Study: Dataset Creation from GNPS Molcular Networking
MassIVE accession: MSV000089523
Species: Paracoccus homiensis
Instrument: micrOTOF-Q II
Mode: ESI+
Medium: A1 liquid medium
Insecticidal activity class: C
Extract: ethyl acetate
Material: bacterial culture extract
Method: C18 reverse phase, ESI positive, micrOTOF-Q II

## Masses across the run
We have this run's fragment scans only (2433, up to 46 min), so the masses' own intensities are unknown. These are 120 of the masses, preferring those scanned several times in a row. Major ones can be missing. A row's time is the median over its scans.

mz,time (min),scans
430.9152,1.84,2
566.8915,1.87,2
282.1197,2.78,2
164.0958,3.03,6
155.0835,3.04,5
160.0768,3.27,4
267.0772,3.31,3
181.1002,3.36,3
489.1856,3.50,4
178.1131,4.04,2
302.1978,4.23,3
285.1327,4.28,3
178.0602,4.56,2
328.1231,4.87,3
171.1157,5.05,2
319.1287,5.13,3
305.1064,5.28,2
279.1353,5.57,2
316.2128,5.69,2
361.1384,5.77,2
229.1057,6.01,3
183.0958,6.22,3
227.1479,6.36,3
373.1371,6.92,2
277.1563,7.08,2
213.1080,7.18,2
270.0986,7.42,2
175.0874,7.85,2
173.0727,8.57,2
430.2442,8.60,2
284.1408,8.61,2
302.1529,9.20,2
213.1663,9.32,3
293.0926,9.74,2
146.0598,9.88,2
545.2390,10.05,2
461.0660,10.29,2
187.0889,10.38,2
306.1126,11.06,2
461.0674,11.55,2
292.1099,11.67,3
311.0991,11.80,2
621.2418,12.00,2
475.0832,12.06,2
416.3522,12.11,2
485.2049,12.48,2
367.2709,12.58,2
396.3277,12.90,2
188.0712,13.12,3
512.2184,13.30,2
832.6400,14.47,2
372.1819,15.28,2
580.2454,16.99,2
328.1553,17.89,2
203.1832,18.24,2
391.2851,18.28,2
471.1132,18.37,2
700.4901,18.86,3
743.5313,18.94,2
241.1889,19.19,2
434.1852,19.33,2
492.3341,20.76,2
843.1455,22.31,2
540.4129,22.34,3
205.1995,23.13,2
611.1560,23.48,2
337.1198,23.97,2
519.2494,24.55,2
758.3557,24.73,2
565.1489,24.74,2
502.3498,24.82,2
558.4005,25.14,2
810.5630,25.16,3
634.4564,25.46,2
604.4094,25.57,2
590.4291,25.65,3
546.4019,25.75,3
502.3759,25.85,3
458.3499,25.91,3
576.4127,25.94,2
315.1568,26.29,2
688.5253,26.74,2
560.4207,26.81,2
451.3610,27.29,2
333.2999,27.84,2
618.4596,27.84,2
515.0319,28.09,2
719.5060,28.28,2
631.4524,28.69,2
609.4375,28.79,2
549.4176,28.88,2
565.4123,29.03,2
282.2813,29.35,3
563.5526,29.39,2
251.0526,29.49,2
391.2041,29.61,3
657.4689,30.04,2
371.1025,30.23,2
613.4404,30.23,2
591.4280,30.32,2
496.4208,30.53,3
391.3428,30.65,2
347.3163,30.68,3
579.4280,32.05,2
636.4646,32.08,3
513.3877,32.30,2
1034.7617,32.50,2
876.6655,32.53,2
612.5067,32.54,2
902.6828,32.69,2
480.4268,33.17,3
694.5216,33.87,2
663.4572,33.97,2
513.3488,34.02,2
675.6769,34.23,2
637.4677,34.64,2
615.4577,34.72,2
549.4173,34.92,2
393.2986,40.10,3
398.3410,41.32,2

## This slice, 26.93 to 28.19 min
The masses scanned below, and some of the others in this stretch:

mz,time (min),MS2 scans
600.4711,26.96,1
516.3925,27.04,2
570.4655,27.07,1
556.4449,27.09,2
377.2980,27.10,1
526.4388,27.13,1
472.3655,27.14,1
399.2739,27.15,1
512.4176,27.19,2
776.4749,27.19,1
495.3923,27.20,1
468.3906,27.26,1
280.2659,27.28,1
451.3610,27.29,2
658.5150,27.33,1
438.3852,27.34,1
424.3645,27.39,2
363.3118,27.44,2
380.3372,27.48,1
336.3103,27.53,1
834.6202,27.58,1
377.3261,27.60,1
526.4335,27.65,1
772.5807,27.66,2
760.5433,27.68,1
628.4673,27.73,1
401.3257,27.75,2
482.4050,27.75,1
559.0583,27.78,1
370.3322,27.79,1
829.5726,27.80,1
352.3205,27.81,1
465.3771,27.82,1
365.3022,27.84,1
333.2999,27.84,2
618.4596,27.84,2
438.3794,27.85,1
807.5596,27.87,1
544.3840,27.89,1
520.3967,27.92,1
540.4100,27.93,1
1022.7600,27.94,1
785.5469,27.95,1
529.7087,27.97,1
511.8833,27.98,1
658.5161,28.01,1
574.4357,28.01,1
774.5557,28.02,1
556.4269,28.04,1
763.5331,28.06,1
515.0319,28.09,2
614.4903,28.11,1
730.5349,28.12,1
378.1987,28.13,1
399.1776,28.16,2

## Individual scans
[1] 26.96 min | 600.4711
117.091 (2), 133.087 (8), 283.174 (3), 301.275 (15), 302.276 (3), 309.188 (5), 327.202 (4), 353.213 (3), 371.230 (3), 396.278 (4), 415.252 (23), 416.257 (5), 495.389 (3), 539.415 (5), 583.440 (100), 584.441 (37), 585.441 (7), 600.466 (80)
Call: Tentatively Polidocanol, CCCCCCCCCCCCOCCOCCOCCOCCOCCOCCOCCOCCOCCO or a related isomer (C30H62O10, [M+NH4]+).
Peaks:
  m/z 600.466 C30H66NO10+ (precursor)
  m/z 583.440 C30H63O10+
  m/z 539.415 C28H59O9+
  m/z 415.252 C18H39O10+
  m/z 309.188 C14H29O7+
  m/z 301.275 C21H35N+•

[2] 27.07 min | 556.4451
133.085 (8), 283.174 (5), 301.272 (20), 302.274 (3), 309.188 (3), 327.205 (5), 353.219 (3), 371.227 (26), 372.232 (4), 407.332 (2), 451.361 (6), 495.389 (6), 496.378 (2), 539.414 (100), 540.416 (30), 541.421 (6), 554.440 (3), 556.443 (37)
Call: Tentatively Octaethylene glycol monododecyl ether, CCCCCCCCCCCCOCCOCCOCCOCCOCCOCCOCCOCCO or a related isomer (C28H58O9, [M+NH4]+). Class: Organooxygen compounds.
Peaks:
  m/z 556.443 C28H62NO9+ (precursor)
  m/z 539.414 C28H59O9+
  m/z 495.389 C26H55O8+
  m/z 451.361 C24H51O7+
  m/z 371.227 C16H35O9+
  m/z 301.272 C18H37O3+
  m/z 283.174 C12H27O7+
  m/z 133.085 C6H13O3+

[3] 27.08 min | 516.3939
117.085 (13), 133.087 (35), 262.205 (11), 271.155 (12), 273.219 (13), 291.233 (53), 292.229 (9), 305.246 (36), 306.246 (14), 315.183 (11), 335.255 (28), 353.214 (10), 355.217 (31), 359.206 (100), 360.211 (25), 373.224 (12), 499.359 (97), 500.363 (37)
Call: Best ion formula, uncertain: C28H54NO7+.

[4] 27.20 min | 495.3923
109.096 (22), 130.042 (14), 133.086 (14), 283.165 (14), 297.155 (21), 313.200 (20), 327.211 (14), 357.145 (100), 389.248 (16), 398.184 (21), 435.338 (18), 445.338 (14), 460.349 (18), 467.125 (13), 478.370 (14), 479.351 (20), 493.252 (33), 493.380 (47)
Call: Best ion formula, uncertain: C26H55O8+. This ion alone may not settle the call. Much of the strong signal is not assigned to this ion.

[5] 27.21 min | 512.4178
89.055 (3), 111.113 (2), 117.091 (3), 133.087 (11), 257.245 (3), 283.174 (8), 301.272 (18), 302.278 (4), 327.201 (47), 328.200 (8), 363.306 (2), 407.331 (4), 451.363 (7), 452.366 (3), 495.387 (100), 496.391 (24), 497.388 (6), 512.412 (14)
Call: Tentatively Dodecylheptaglycol, CCCCCCCCCCCCOCCOCCOCCOCCOCCOCCOCCO or a related isomer (C26H54O8, [M+NH4]+). Class: Organooxygen compounds.
Peaks:
  m/z 512.412 C26H58NO8+ (precursor)
  m/z 495.387 C26H55O8+
  m/z 451.363 C24H51O7+
  m/z 327.201 C14H31O8+
  m/z 283.174 C12H27O7+

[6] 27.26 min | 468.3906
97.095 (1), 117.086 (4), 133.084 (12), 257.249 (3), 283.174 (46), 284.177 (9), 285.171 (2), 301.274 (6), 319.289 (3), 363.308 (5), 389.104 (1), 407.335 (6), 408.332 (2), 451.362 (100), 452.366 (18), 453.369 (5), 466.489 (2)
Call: Tentatively Hexaethylene glycol monododecyl ether, CCCCCCCCCCCCOCCOCCOCCOCCOCCOCCO or a related isomer (C24H50O7, [M+NH4]+). Class: Organooxygen compounds.
Peaks:
  m/z 451.362 C24H51O7+
  m/z 407.335 C22H47O6+
  m/z 363.308 C20H43O5+
  m/z 283.174 C12H27O7+

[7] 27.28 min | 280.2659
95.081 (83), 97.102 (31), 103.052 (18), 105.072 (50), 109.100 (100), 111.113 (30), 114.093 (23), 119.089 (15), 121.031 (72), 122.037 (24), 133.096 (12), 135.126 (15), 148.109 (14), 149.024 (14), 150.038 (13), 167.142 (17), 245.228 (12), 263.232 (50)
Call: Mass differences fit H2O + NH3 to 245.228.

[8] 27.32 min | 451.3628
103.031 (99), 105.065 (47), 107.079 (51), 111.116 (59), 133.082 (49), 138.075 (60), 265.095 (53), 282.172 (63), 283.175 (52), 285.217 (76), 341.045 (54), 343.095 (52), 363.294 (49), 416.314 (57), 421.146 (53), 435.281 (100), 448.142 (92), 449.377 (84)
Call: Comes out with scan 6, and the two masses fit one molecule, C24H50O7, as [M+NH4]+ there and [M+H]+ here. So this ion is probably C24H51O7+.

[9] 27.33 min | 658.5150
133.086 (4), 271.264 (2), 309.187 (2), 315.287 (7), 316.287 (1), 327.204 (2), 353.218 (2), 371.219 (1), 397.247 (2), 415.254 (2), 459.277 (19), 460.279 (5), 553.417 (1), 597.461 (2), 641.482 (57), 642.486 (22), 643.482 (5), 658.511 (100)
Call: Tentatively C13-Alcohol-10-ethoxylate, CCCCCCCCCCCCCOCCOCCOCCOCCOCCOCCOCCOCCOCCOCCO or a related isomer (C33H68O11, [M+NH4]+). Class: Organooxygen compounds.
Peaks:
  m/z 658.511 C33H72NO11+ (precursor)
  m/z 641.482 C33H69O11+
  m/z 459.277 C20H43O11+
  m/z 415.254 C18H39O10+
  m/z 315.287 C19H39O3+
  m/z 133.086 C6H13O3+
Structure candidates for C33H68O11 [M+NH4]+, most likely first:
  0.22 C13-Alcohol-10-ethoxylate, CCCCCCCCCCCCCOCCOCCOCCOCCOCCOCCOCCOCCOCCOCCO
  0.05 CC(C)CCCCCCCCCCOCCOCCOCCOCCOCCOCCOCCOCCOCCOCCO
  0.73 other

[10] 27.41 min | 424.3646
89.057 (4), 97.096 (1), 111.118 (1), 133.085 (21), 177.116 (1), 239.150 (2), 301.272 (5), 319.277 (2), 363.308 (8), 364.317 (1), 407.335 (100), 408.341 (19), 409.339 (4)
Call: Tentatively Laureth-5, CCCCCCCCCCCCOCCOCCOCCOCCOCCO or a related isomer (C22H46O6, [M+NH4]+). Class: Organooxygen compounds.
Peaks:
  m/z 407.335 C22H47O6+
  m/z 363.308 C20H43O5+

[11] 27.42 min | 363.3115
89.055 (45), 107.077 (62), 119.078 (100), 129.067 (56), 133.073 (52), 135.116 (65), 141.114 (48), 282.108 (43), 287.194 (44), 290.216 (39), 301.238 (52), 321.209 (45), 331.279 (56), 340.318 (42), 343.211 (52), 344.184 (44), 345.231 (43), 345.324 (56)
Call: The ion is C20H43O5+. This ion alone may not settle the call. Much of the strong signal is not assigned to this ion.

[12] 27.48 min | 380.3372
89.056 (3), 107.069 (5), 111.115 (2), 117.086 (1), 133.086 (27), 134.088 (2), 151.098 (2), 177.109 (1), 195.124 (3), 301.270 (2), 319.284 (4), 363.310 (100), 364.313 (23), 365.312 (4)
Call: Likely 3,6,9,12-Tetraoxatetracosan-1-ol, CCCCCCCCCCCCOCCOCCOCCOCCO or a close isomer (C20H42O5, [M+NH4]+). Class: Organooxygen compounds.
Peaks:
  m/z 363.310 C20H43O5+
  m/z 107.069 C4H11O3+

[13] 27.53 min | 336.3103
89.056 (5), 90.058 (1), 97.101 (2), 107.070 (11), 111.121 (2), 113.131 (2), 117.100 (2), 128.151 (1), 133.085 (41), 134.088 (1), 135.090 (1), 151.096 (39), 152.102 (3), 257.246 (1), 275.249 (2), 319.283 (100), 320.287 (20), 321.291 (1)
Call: Likely Triethylene Glycol Monododecyl Ether, CCCCCCCCCCCCOCCOCCOCCO or a close isomer (C18H38O4, [M+NH4]+). Class: Organooxygen compounds.
Peaks:
  m/z 319.283 C18H39O4+
  m/z 151.096 C6H15O4+
  m/z 107.070 C4H11O3+

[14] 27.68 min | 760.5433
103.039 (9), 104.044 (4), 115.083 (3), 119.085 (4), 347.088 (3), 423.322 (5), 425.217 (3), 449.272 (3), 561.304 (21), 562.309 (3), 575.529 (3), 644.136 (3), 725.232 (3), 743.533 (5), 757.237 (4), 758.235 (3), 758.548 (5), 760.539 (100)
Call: Fragments with one fitting formula: 119.085 C9H11+, 103.039 C4H7O3+.

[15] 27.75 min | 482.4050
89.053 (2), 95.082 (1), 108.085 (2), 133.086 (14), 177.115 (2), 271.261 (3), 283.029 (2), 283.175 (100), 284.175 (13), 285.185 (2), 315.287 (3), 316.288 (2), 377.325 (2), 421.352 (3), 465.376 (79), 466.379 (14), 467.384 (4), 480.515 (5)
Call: Ion C25H56NO7+, likely [M+NH4]+ of C25H52O7; structure open. A better scan would help confirm this.
Peaks:
  m/z 465.376 C25H53O7+
  m/z 283.175 C12H27O7+
Structure candidates for C25H52O7 [M+NH4]+, most likely first:
  0.27 CCCCCCCCCCCCCOCCOCCOCCOCCOCCOCCO
  0.04 CCCCCCCCCCCC(C)OCCOCCOCCOCCOCCOCCO (in silico)
  0.03 CCCCCCC(CCCCC)COCCOCCOCCOCCOCCOCCO
  0.66 other

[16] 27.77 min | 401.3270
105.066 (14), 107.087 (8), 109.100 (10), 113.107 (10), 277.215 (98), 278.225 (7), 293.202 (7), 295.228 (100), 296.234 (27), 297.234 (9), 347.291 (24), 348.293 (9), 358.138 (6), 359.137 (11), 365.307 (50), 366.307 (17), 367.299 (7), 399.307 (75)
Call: Mass differences fit 3 H2O to 347.291. Fragments with one fitting formula: 113.107 C6H13N2+, 109.100 C8H13+.

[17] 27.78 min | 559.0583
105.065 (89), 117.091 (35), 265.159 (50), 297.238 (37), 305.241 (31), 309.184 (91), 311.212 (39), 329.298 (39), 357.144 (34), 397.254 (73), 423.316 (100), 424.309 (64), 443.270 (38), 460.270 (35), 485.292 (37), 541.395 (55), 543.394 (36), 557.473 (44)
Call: Fragments with one fitting formula: 117.091 C6H13O2+, 105.065 C3H9N2O2+.

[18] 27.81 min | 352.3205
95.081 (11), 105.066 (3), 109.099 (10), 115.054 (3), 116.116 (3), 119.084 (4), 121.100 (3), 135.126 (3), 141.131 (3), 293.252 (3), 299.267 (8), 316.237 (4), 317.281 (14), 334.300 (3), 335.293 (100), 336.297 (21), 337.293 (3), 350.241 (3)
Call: Mass differences fit NH3 to 335.293, H2O + NH3 to 317.281. Ranked ion formulas (unconfirmed): C22H42NO2+ 0.67. The first would be C22H41NO2 as [M+H]+. If C22H42NO2+: assigned product ions: 335.293 C22H39O2+, 317.281 C22H37O+, 119.084 C9H11+.

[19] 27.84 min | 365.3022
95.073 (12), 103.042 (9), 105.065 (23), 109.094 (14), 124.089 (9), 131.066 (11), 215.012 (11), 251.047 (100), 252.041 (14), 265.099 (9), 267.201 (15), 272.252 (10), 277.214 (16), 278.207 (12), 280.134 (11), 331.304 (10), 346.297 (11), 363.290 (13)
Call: Fragments with one fitting formula: 105.065 C3H9N2O2+.

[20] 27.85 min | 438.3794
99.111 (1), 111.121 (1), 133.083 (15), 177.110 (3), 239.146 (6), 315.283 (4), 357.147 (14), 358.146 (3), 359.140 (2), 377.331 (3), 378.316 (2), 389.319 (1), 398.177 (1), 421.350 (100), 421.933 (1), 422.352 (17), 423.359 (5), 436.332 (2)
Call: Best ion formula, uncertain: C23H52NO6+. The call may need more than this one scan.
Peaks:
  m/z 421.350 C23H49O6+
Structure candidates for C23H48O6 [M+NH4]+, most likely first:
  0.17 2-[2-[2-[2-(2-tridecoxyethoxy)ethoxy]ethoxy]ethoxy]ethanol, CCCCCCCCCCCCCOCCOCCOCCOCCOCCO
  0.83 other

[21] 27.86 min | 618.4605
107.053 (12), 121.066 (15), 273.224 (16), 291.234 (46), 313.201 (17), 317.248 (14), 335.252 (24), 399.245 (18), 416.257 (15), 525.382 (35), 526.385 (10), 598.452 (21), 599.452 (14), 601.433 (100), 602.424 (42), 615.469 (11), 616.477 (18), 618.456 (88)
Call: Best ion formula, uncertain: C33H64NO9+. A better scan would help confirm this.

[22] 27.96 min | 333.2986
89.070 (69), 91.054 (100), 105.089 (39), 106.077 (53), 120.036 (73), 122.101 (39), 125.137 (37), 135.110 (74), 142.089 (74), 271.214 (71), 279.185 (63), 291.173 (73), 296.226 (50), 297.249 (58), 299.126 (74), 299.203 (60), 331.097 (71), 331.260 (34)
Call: Fragments with one fitting formula: 91.054 C7H7+, 89.070 C3H9N2O+. Possible markers: 91.054 (benzyl or tropylium).

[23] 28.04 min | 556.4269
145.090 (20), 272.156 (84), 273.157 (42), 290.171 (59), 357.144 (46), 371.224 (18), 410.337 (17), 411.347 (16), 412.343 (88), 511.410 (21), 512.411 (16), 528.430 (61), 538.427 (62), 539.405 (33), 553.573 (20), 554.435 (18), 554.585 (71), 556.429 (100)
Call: Mass differences fit CO to 528.430.

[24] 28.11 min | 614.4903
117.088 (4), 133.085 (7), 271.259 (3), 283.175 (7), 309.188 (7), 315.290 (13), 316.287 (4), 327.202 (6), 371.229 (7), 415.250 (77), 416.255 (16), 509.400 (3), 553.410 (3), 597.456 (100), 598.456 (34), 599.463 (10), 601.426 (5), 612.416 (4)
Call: Ion C31H68NO10+, likely [M+NH4]+ of C31H64O10; structure open. Class: Organooxygen compounds.
Peaks:
  m/z 597.456 C31H65O10+
  m/z 415.250 C18H39O10+
  m/z 309.188 C14H29O7+
  m/z 283.175 C12H27O7+
  m/z 133.085 C6H13O3+

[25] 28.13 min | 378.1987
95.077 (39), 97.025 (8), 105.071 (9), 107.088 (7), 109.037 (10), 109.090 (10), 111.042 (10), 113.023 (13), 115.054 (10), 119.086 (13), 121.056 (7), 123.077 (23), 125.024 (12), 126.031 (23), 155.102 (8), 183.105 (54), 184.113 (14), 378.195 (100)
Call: Fragments with one fitting formula: 119.086 C9H11+, 115.054 C9H7+, 113.023 C5H5O3+.

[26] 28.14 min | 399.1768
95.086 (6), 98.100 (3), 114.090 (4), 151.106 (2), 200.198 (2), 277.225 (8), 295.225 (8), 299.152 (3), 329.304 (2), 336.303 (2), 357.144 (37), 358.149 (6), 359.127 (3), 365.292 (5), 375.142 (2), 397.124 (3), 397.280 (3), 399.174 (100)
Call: Fragments with one fitting formula: 151.106 C5H15N2O3+, 95.086 C7H11+.

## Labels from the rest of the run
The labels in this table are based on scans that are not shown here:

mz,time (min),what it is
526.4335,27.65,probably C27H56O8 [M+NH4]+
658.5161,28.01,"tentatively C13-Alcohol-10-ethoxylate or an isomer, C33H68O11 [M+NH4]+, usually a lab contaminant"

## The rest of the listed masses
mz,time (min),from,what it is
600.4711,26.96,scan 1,"tentatively Polidocanol or an isomer, C30H62O10 [M+NH4]+, usually a lab contaminant"
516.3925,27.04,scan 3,tentatively C28H54NO7+
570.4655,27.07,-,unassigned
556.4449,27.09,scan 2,"tentatively Octaethylene glycol monododecyl ether or an isomer, C28H58O9 [M+NH4]+, usually a lab contaminant"
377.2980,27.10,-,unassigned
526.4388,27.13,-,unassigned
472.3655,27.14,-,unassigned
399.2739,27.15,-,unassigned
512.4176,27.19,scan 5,"tentatively Dodecylheptaglycol or an isomer, C26H54O8 [M+NH4]+, usually a lab contaminant"
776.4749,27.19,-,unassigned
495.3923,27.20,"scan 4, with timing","probably [M+H]+ of the molecule that gives 512.4176 (tentatively Dodecylheptaglycol or an isomer), usually a lab contaminant"
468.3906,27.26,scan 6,"tentatively Hexaethylene glycol monododecyl ether or an isomer, C24H50O7 [M+NH4]+, usually a lab contaminant"
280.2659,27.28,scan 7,unassigned
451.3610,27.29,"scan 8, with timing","probably [M+H]+ of the molecule that gives 468.3906 (tentatively Hexaethylene glycol monododecyl ether or an isomer), usually a lab contaminant"
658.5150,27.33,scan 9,"tentatively C13-Alcohol-10-ethoxylate or an isomer, C33H68O11 [M+NH4]+, usually a lab contaminant"
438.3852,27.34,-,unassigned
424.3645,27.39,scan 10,"tentatively Laureth-5 or an isomer, C22H46O6 [M+NH4]+, usually a lab contaminant"
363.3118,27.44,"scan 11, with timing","probably [M+H]+ of the molecule that gives 380.3372 (likely 3,6,9,12-Tetraoxatetracosan-1-ol or an isomer), usually a lab contaminant"
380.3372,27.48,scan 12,"likely 3,6,9,12-Tetraoxatetracosan-1-ol or an isomer, C20H42O5 [M+NH4]+, usually a lab contaminant"
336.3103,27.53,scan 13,"likely Triethylene Glycol Monododecyl Ether or an isomer, C18H38O4 [M+NH4]+, usually a lab contaminant"
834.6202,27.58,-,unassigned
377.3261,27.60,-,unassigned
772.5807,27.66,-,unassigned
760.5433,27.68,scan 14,unassigned
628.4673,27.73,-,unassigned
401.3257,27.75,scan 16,unassigned
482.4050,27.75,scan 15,probably C25H52O7 [M+NH4]+
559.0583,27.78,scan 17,unassigned
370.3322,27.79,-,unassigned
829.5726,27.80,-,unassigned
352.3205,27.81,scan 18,unassigned
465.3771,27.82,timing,probably [M+H]+ of the molecule that gives 482.4050 (C25H52O7)
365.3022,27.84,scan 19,unassigned
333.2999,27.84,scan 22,unassigned
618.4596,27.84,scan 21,tentatively C33H64NO9+
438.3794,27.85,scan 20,tentatively C23H52NO6+
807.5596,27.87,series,"likely a PEG-type polymer or detergent, one of a series with steps of C2H4O"
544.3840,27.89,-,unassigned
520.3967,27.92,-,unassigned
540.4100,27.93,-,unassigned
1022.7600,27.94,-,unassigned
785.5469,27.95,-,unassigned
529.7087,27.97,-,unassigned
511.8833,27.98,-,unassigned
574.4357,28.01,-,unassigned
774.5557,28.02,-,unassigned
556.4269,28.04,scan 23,unassigned
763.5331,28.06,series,"likely a PEG-type polymer or detergent, one of a series with steps of C2H4O"
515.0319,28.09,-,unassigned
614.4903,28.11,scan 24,probably C31H64O10 [M+NH4]+
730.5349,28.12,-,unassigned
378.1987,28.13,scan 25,unassigned
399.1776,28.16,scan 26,unassigned

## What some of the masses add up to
- At 27.19 min, 2 masses probably come from one molecule, tentatively Dodecylheptaglycol or an isomer (C26H54O8), usually a lab contaminant: 512.4176 [M+NH4]+ and 495.3923 [M+H]+.
- At 27.26 min, 2 masses probably come from one molecule, tentatively Hexaethylene glycol monododecyl ether or an isomer (C24H50O7), usually a lab contaminant: 468.3906 [M+NH4]+ and 451.3610 [M+H]+.
- At 27.48 min, 2 masses probably come from one molecule, likely 3,6,9,12-Tetraoxatetracosan-1-ol or an isomer (C20H42O5), usually a lab contaminant: 380.3372 [M+NH4]+ and 363.3118 [M+H]+.
- At 27.75 min, 2 masses probably come from one molecule, C25H52O7: 482.4050 [M+NH4]+ and 465.3771 [M+H]+.